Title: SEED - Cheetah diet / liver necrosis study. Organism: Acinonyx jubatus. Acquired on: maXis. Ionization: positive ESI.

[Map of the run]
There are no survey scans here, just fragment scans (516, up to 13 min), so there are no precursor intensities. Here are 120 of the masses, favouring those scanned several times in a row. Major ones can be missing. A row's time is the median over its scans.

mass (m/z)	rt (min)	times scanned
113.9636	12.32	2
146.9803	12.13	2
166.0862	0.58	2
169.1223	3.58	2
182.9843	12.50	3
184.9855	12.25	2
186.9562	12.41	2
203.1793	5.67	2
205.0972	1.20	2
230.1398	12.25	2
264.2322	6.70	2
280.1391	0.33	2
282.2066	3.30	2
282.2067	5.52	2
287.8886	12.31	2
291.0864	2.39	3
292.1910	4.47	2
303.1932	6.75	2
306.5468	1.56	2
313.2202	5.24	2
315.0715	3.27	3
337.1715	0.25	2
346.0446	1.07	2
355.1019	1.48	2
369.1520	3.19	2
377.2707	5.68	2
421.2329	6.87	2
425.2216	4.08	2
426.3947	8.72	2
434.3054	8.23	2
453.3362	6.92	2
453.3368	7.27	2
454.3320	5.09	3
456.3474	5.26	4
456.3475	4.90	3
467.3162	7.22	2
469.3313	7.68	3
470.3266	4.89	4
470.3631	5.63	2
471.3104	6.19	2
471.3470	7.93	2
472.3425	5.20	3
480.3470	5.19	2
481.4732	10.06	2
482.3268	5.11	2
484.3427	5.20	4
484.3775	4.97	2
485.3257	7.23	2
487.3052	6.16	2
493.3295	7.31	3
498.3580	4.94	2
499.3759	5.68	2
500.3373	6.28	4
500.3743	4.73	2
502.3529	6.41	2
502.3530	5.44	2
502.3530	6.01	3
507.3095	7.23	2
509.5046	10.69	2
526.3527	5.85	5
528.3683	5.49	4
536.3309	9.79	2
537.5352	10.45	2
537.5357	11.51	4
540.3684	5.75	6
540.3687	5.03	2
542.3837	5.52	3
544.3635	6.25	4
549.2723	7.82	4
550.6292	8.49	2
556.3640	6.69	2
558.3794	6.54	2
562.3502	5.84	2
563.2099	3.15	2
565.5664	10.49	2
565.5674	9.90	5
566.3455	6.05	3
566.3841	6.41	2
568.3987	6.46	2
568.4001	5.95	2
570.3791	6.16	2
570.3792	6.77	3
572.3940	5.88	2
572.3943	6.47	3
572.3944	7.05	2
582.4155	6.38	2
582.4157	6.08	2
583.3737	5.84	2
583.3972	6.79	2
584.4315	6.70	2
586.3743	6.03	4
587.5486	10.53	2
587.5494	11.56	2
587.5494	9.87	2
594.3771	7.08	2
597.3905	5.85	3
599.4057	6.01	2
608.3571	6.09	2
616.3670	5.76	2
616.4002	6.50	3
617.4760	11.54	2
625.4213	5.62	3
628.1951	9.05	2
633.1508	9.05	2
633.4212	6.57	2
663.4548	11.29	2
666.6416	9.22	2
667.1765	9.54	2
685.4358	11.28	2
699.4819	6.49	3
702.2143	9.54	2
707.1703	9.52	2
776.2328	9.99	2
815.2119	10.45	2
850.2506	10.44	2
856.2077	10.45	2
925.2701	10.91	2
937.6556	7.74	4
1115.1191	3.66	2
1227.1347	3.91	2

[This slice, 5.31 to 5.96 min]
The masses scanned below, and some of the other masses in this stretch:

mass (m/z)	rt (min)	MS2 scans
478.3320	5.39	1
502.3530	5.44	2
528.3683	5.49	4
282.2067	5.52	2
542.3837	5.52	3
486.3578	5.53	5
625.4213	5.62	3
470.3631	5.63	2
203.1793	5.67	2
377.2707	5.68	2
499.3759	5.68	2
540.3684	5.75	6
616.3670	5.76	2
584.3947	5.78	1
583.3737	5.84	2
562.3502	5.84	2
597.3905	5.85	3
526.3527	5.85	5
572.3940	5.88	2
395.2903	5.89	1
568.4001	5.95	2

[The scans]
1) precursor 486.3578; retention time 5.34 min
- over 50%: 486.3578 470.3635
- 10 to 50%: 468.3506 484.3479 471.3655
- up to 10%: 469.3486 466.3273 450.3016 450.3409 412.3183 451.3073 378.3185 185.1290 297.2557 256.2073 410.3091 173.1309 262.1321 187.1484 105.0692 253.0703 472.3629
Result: Composition C30H48NO4+; not identified further.

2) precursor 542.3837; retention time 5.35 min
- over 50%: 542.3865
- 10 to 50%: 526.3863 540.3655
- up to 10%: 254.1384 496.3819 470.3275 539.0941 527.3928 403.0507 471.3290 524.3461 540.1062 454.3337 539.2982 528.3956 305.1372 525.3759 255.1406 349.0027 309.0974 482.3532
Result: Ion formula probably C33H52NO5+. This scan alone may not settle the call.

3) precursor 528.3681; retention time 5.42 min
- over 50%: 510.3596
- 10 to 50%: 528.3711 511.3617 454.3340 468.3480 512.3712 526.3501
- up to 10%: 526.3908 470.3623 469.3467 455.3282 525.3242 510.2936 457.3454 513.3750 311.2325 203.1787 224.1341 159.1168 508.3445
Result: Likely formula C32H49NO5 ([M+H]+, ion C32H50NO5+). This scan alone may not settle the call. Estimated probability 0.82.
Fragment ions: 468.3480 C30H46NO3+ (C2H4O2 lost) | 470.3623 C30H48NO3+ (C2H2O2 lost) | 510.3596 C32H48NO4+ (H2O lost) | 528.3711 precursor

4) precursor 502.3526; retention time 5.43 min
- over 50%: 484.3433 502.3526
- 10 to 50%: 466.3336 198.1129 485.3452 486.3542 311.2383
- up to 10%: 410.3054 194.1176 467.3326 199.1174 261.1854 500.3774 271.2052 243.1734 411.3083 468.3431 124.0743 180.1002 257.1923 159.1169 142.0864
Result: Likely formula C30H47NO5 ([M+H]+, ion C30H48NO5+). Estimated probability 0.73.
Fragment ions: 194.1176 C11H16NO2+ | 198.1129 C10H16NO3+ | 261.1854 C17H25O2+ | 271.2052 C19H27O+ | 311.2383 C22H31O+ (C8H17NO4 lost) | 410.3054 C27H40NO2+ (C3H8O3 lost) | 466.3336 C30H44NO3+ (2 H2O lost) | 484.3433 C30H46NO4+ (H2O lost) | 502.3526 precursor

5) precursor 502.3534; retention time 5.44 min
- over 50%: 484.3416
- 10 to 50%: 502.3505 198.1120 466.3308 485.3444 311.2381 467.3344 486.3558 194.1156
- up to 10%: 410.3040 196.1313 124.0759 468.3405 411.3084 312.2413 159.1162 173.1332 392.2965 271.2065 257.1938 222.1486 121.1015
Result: Likely formula C30H47NO5 ([M+H]+, ion C30H48NO5+). Estimated probability 0.73.
Fragment ions: 124.0759 C7H10NO+ | 159.1162 C12H15+ | 173.1332 C13H17+ | 198.1120 C10H16NO3+ | 311.2381 C22H31O+ (C8H17NO4 lost) | 392.2965 C27H38NO+ | 410.3040 C27H40NO2+ (C3H8O3 lost) | 466.3308 C30H44NO3+ (2 H2O lost) | 484.3416 C30H46NO4+ (H2O lost) | 502.3505 precursor

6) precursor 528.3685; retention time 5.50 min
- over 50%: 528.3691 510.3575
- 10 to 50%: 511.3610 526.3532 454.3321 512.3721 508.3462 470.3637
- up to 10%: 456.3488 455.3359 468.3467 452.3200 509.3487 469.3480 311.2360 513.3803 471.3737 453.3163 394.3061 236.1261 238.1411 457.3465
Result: Likely formula C32H49NO5 ([M+H]+, ion C32H50NO5+). This scan alone may not settle the call. Estimated probability 0.82.
Fragment ions: 311.2360 C22H31O+ | 454.3321 C29H44NO3+ (C3H6O2 lost) | 456.3488 C29H46NO3+ (C3H4O2 lost) | 468.3467 C30H46NO3+ (C2H4O2 lost) | 470.3637 C30H48NO3+ (C2H2O2 lost) | 510.3575 C32H48NO4+ (H2O lost) | 528.3691 precursor

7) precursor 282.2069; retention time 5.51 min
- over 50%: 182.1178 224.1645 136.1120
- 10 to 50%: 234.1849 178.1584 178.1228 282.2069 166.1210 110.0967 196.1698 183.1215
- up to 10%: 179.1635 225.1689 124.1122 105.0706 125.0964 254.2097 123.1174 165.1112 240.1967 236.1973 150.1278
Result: Likely formula C16H27NO3 ([M+H]+, ion C16H28NO3+). Estimated probability 0.87.
Fragment ions: 105.0706 C8H9+ (C8H19NO3 lost) | 110.0967 C7H12N+ (C9H16O3 lost) | 123.1174 C9H15+ (C7H13NO3 lost) | 124.1122 C8H14N+ (C8H14O3 lost) | 125.0964 C8H13O+ (C8H15NO2 lost) | 136.1120 C9H14N+ (C7H14O3 lost) | 150.1278 C10H16N+ (C6H12O3 lost) | 178.1228 C11H16NO+ (C5H12O2 lost) | 178.1584 C12H20N+ (C4H8O3 lost) | 182.1178 C10H16NO2+ (C6H12O lost) | 196.1698 C12H22NO+ (C4H6O2 lost) | 224.1645 C13H22NO2+ (C3H6O lost) | 234.1849 C15H24NO+ (CH4O2 lost) | 240.1967 C14H26NO2+ (C2H2O lost) | 282.2069 precursor

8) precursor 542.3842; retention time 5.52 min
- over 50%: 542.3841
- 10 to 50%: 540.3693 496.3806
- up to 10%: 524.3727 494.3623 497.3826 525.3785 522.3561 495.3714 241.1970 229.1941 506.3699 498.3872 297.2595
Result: Ion formula probably C33H52NO5+.

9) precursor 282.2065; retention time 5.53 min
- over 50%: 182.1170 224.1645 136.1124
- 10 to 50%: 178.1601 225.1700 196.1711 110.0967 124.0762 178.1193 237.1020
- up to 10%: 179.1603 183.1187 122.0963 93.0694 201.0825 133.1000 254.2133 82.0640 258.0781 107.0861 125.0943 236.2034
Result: Likely formula C16H27NO3 ([M+H]+, ion C16H28NO3+). Estimated probability 0.88.
Fragment ions: 93.0694 C7H9+ (C9H19NO3 lost) | 107.0861 C8H11+ (C8H17NO3 lost) | 110.0967 C7H12N+ (C9H16O3 lost) | 122.0963 C8H12N+ (C8H16O3 lost) | 124.0762 C7H10NO+ (C9H18O2 lost) | 136.1124 C9H14N+ (C7H14O3 lost) | 178.1601 C12H20N+ (C4H8O3 lost) | 182.1170 C10H16NO2+ (C6H12O lost) | 224.1645 C13H22NO2+ (C3H6O lost)

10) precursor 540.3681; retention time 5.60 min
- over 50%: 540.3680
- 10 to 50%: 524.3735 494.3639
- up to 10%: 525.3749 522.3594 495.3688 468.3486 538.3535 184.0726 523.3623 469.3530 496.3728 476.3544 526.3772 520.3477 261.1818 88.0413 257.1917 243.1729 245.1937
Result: Ion formula probably C33H50NO5+.

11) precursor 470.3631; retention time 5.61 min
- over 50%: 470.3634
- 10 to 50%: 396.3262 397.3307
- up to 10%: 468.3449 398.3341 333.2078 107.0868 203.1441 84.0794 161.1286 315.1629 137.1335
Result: Likely formula C30H47NO3 ([M+H]+, ion C30H48NO3+). Estimated probability 0.86.
Possible structures for C30H47NO3 [M+H]+ (probability): CCC(=O)OC1CCC2(C)C(=CCC3C2CCC2(C)C3CC3OC4(CCC(C)CN4)C(C)C32)C1 0.05 | CCC(=O)OC1CCC2(C)C(C1)C(=O)CC1C3CCC4C(C)C5CCC(C)CN5CC4C3CC12 (in silico) 0.05 | other 0.90
Fragment ions: 396.3262 C27H42NO+ (C3H6O2 lost) | 470.3634 precursor

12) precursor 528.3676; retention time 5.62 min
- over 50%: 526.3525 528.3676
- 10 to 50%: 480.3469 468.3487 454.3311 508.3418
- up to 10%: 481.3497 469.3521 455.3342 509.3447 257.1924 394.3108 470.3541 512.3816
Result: Likely formula C32H49NO5 ([M+H]+, ion C32H50NO5+).

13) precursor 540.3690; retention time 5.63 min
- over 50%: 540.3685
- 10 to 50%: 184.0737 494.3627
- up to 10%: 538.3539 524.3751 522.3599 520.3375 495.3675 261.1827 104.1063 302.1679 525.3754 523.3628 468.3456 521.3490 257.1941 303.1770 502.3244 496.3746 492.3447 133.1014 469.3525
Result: Precursor loses H2O to 522.3599, CH2O2 to 494.3627. Fragments with one fitting formula: 133.1014 C10H13+.

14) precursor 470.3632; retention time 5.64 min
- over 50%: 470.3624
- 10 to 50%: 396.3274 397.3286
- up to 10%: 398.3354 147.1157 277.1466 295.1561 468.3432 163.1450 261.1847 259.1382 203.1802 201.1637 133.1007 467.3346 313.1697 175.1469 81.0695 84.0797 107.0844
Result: Likely formula C30H47NO3 ([M+H]+, ion C30H48NO3+). Estimated probability 0.83. Likely class: Steroids and steroid derivatives.
Possible structures for C30H47NO3 [M+H]+ (probability): CCC(=O)OC1CCC2(C)C(=CCC3C2CCC2(C)C3CC3OC4(CCC(C)CN4)C(C)C32)C1 0.05 | CCC(=O)OC1CCC2(C)C(C1)C(=O)CC1C3CCC4C(C)C5CCC(C)CN5CC4C3CC12 (in silico) 0.05 | other 0.90
Fragment ions: 261.1847 C17H25O2+ | 396.3274 C27H42NO+ (C3H6O2 lost) | 470.3624 precursor

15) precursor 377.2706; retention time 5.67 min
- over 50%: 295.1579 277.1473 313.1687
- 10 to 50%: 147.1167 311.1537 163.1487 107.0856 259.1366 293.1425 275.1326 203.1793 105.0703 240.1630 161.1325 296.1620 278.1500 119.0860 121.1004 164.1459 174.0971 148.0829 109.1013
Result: Fragments with one fitting formula: 163.1487 C12H19+, 161.1325 C12H17+, 147.1167 C11H15+, 119.0860 C9H11+, 109.1013 C8H13+, 107.0856 C8H11+, 105.0703 C8H9+.

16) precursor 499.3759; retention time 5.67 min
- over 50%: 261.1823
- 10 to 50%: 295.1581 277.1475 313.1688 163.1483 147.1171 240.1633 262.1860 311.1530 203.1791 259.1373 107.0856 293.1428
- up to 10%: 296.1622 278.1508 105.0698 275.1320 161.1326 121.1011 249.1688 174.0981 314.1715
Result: Composition C30H52NaO4+; not identified further. Much of the strong signal is not assigned to this ion.

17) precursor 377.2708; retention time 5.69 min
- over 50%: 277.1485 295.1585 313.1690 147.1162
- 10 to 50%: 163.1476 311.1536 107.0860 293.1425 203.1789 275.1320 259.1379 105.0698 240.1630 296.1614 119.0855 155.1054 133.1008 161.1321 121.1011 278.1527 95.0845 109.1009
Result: Fragments with one fitting formula: 163.1476 C12H19+, 161.1321 C12H17+, 133.1008 C10H13+, 121.1011 C9H13+, 119.0855 C9H11+, 109.1009 C8H13+, 107.0860 C8H11+, 105.0698 C8H9+.

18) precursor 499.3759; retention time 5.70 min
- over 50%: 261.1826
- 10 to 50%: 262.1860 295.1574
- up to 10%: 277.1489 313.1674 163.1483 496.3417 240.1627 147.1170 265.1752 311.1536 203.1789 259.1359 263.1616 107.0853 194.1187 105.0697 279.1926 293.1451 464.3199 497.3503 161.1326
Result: Composition C30H52NaO4+; not identified further. Estimated probability 0.94.
Fragment ions: 147.1170 C11H15+ | 163.1483 C12H19+ | 261.1826 C15H26NaO2+

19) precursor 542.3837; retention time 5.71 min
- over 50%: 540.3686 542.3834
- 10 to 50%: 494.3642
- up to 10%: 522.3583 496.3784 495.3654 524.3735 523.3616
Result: Ion formula probably C33H52NO5+.

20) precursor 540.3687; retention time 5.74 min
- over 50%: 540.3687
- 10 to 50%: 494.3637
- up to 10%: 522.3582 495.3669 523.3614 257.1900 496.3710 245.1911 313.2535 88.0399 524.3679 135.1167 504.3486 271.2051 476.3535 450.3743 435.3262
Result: Likely formula C33H49NO5 ([M+H]+, ion C33H50NO5+). Estimated probability 0.77.
Fragment ions: 88.0399 C3H6NO2+ | 245.1911 C17H25O+ | 257.1900 C18H25O+ | 313.2535 C22H33O+ | 494.3637 C32H48NO3+ (CH2O2 lost) | 522.3582 C33H48NO4+ (H2O lost) | 540.3687 precursor

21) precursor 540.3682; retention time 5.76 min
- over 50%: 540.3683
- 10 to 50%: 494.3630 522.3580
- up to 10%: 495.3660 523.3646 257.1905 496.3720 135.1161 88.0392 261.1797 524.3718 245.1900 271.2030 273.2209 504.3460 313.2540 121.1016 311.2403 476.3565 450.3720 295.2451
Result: Likely formula C33H49NO5 ([M+H]+, ion C33H50NO5+). Estimated probability 0.77.
Fragment ions: 88.0392 C3H6NO2+ | 135.1161 C10H15+ | 245.1900 C17H25O+ | 257.1905 C18H25O+ | 273.2209 C19H29O+ | 313.2540 C22H33O+ | 494.3630 C32H48NO3+ (CH2O2 lost) | 504.3460 C33H46NO3+ (2 H2O lost) | 522.3580 C33H48NO4+ (H2O lost) | 523.3646 C33H49NO4+• | 540.3683 precursor

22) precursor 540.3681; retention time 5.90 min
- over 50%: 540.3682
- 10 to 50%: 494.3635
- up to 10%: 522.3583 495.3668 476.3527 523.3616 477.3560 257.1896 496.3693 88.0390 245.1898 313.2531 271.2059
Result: Likely formula C33H49NO5 ([M+H]+, ion C33H50NO5+). Estimated probability 0.77.
Fragment ions: 88.0390 C3H6NO2+ | 245.1898 C17H25O+ | 257.1896 C18H25O+ | 313.2531 C22H33O+ | 476.3527 C32H46NO2+ (CH2O2 + H2O lost) | 494.3635 C32H48NO3+ (CH2O2 lost) | 522.3583 C33H48NO4+ (H2O lost) | 540.3682 precursor

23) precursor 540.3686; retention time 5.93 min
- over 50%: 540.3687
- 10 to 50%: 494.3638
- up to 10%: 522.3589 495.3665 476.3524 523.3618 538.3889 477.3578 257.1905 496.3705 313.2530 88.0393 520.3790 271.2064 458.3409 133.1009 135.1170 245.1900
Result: Likely formula C33H49NO5 ([M+H]+, ion C33H50NO5+). Estimated probability 0.77.
Fragment ions: 88.0393 C3H6NO2+ | 257.1905 C18H25O+ | 271.2064 C19H27O+ | 313.2530 C22H33O+ | 476.3524 C32H46NO2+ (CH2O2 + H2O lost) | 494.3638 C32H48NO3+ (CH2O2 lost) | 522.3589 C33H48NO4+ (H2O lost) | 540.3687 precursor

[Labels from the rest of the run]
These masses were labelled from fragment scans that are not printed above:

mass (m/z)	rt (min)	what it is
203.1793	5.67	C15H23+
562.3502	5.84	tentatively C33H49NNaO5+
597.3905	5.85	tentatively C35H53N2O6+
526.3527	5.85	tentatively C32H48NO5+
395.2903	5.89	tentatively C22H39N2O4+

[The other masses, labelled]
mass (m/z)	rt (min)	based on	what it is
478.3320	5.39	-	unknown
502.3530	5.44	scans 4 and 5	probably C30H47NO5 [M+H]+
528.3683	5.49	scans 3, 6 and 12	probably C32H49NO5 [M+H]+
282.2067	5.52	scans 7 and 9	probably C16H27NO3 [M+H]+
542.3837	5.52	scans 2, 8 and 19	tentatively C33H52NO5+
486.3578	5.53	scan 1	probably C30H48NO4+
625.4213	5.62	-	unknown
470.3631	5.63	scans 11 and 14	probably C30H47NO3 [M+H]+
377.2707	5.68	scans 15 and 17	unknown
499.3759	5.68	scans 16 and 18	probably C30H52NaO4+ (the spectrum may be mixed)
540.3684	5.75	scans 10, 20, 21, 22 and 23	probably C33H49NO5 [M+H]+
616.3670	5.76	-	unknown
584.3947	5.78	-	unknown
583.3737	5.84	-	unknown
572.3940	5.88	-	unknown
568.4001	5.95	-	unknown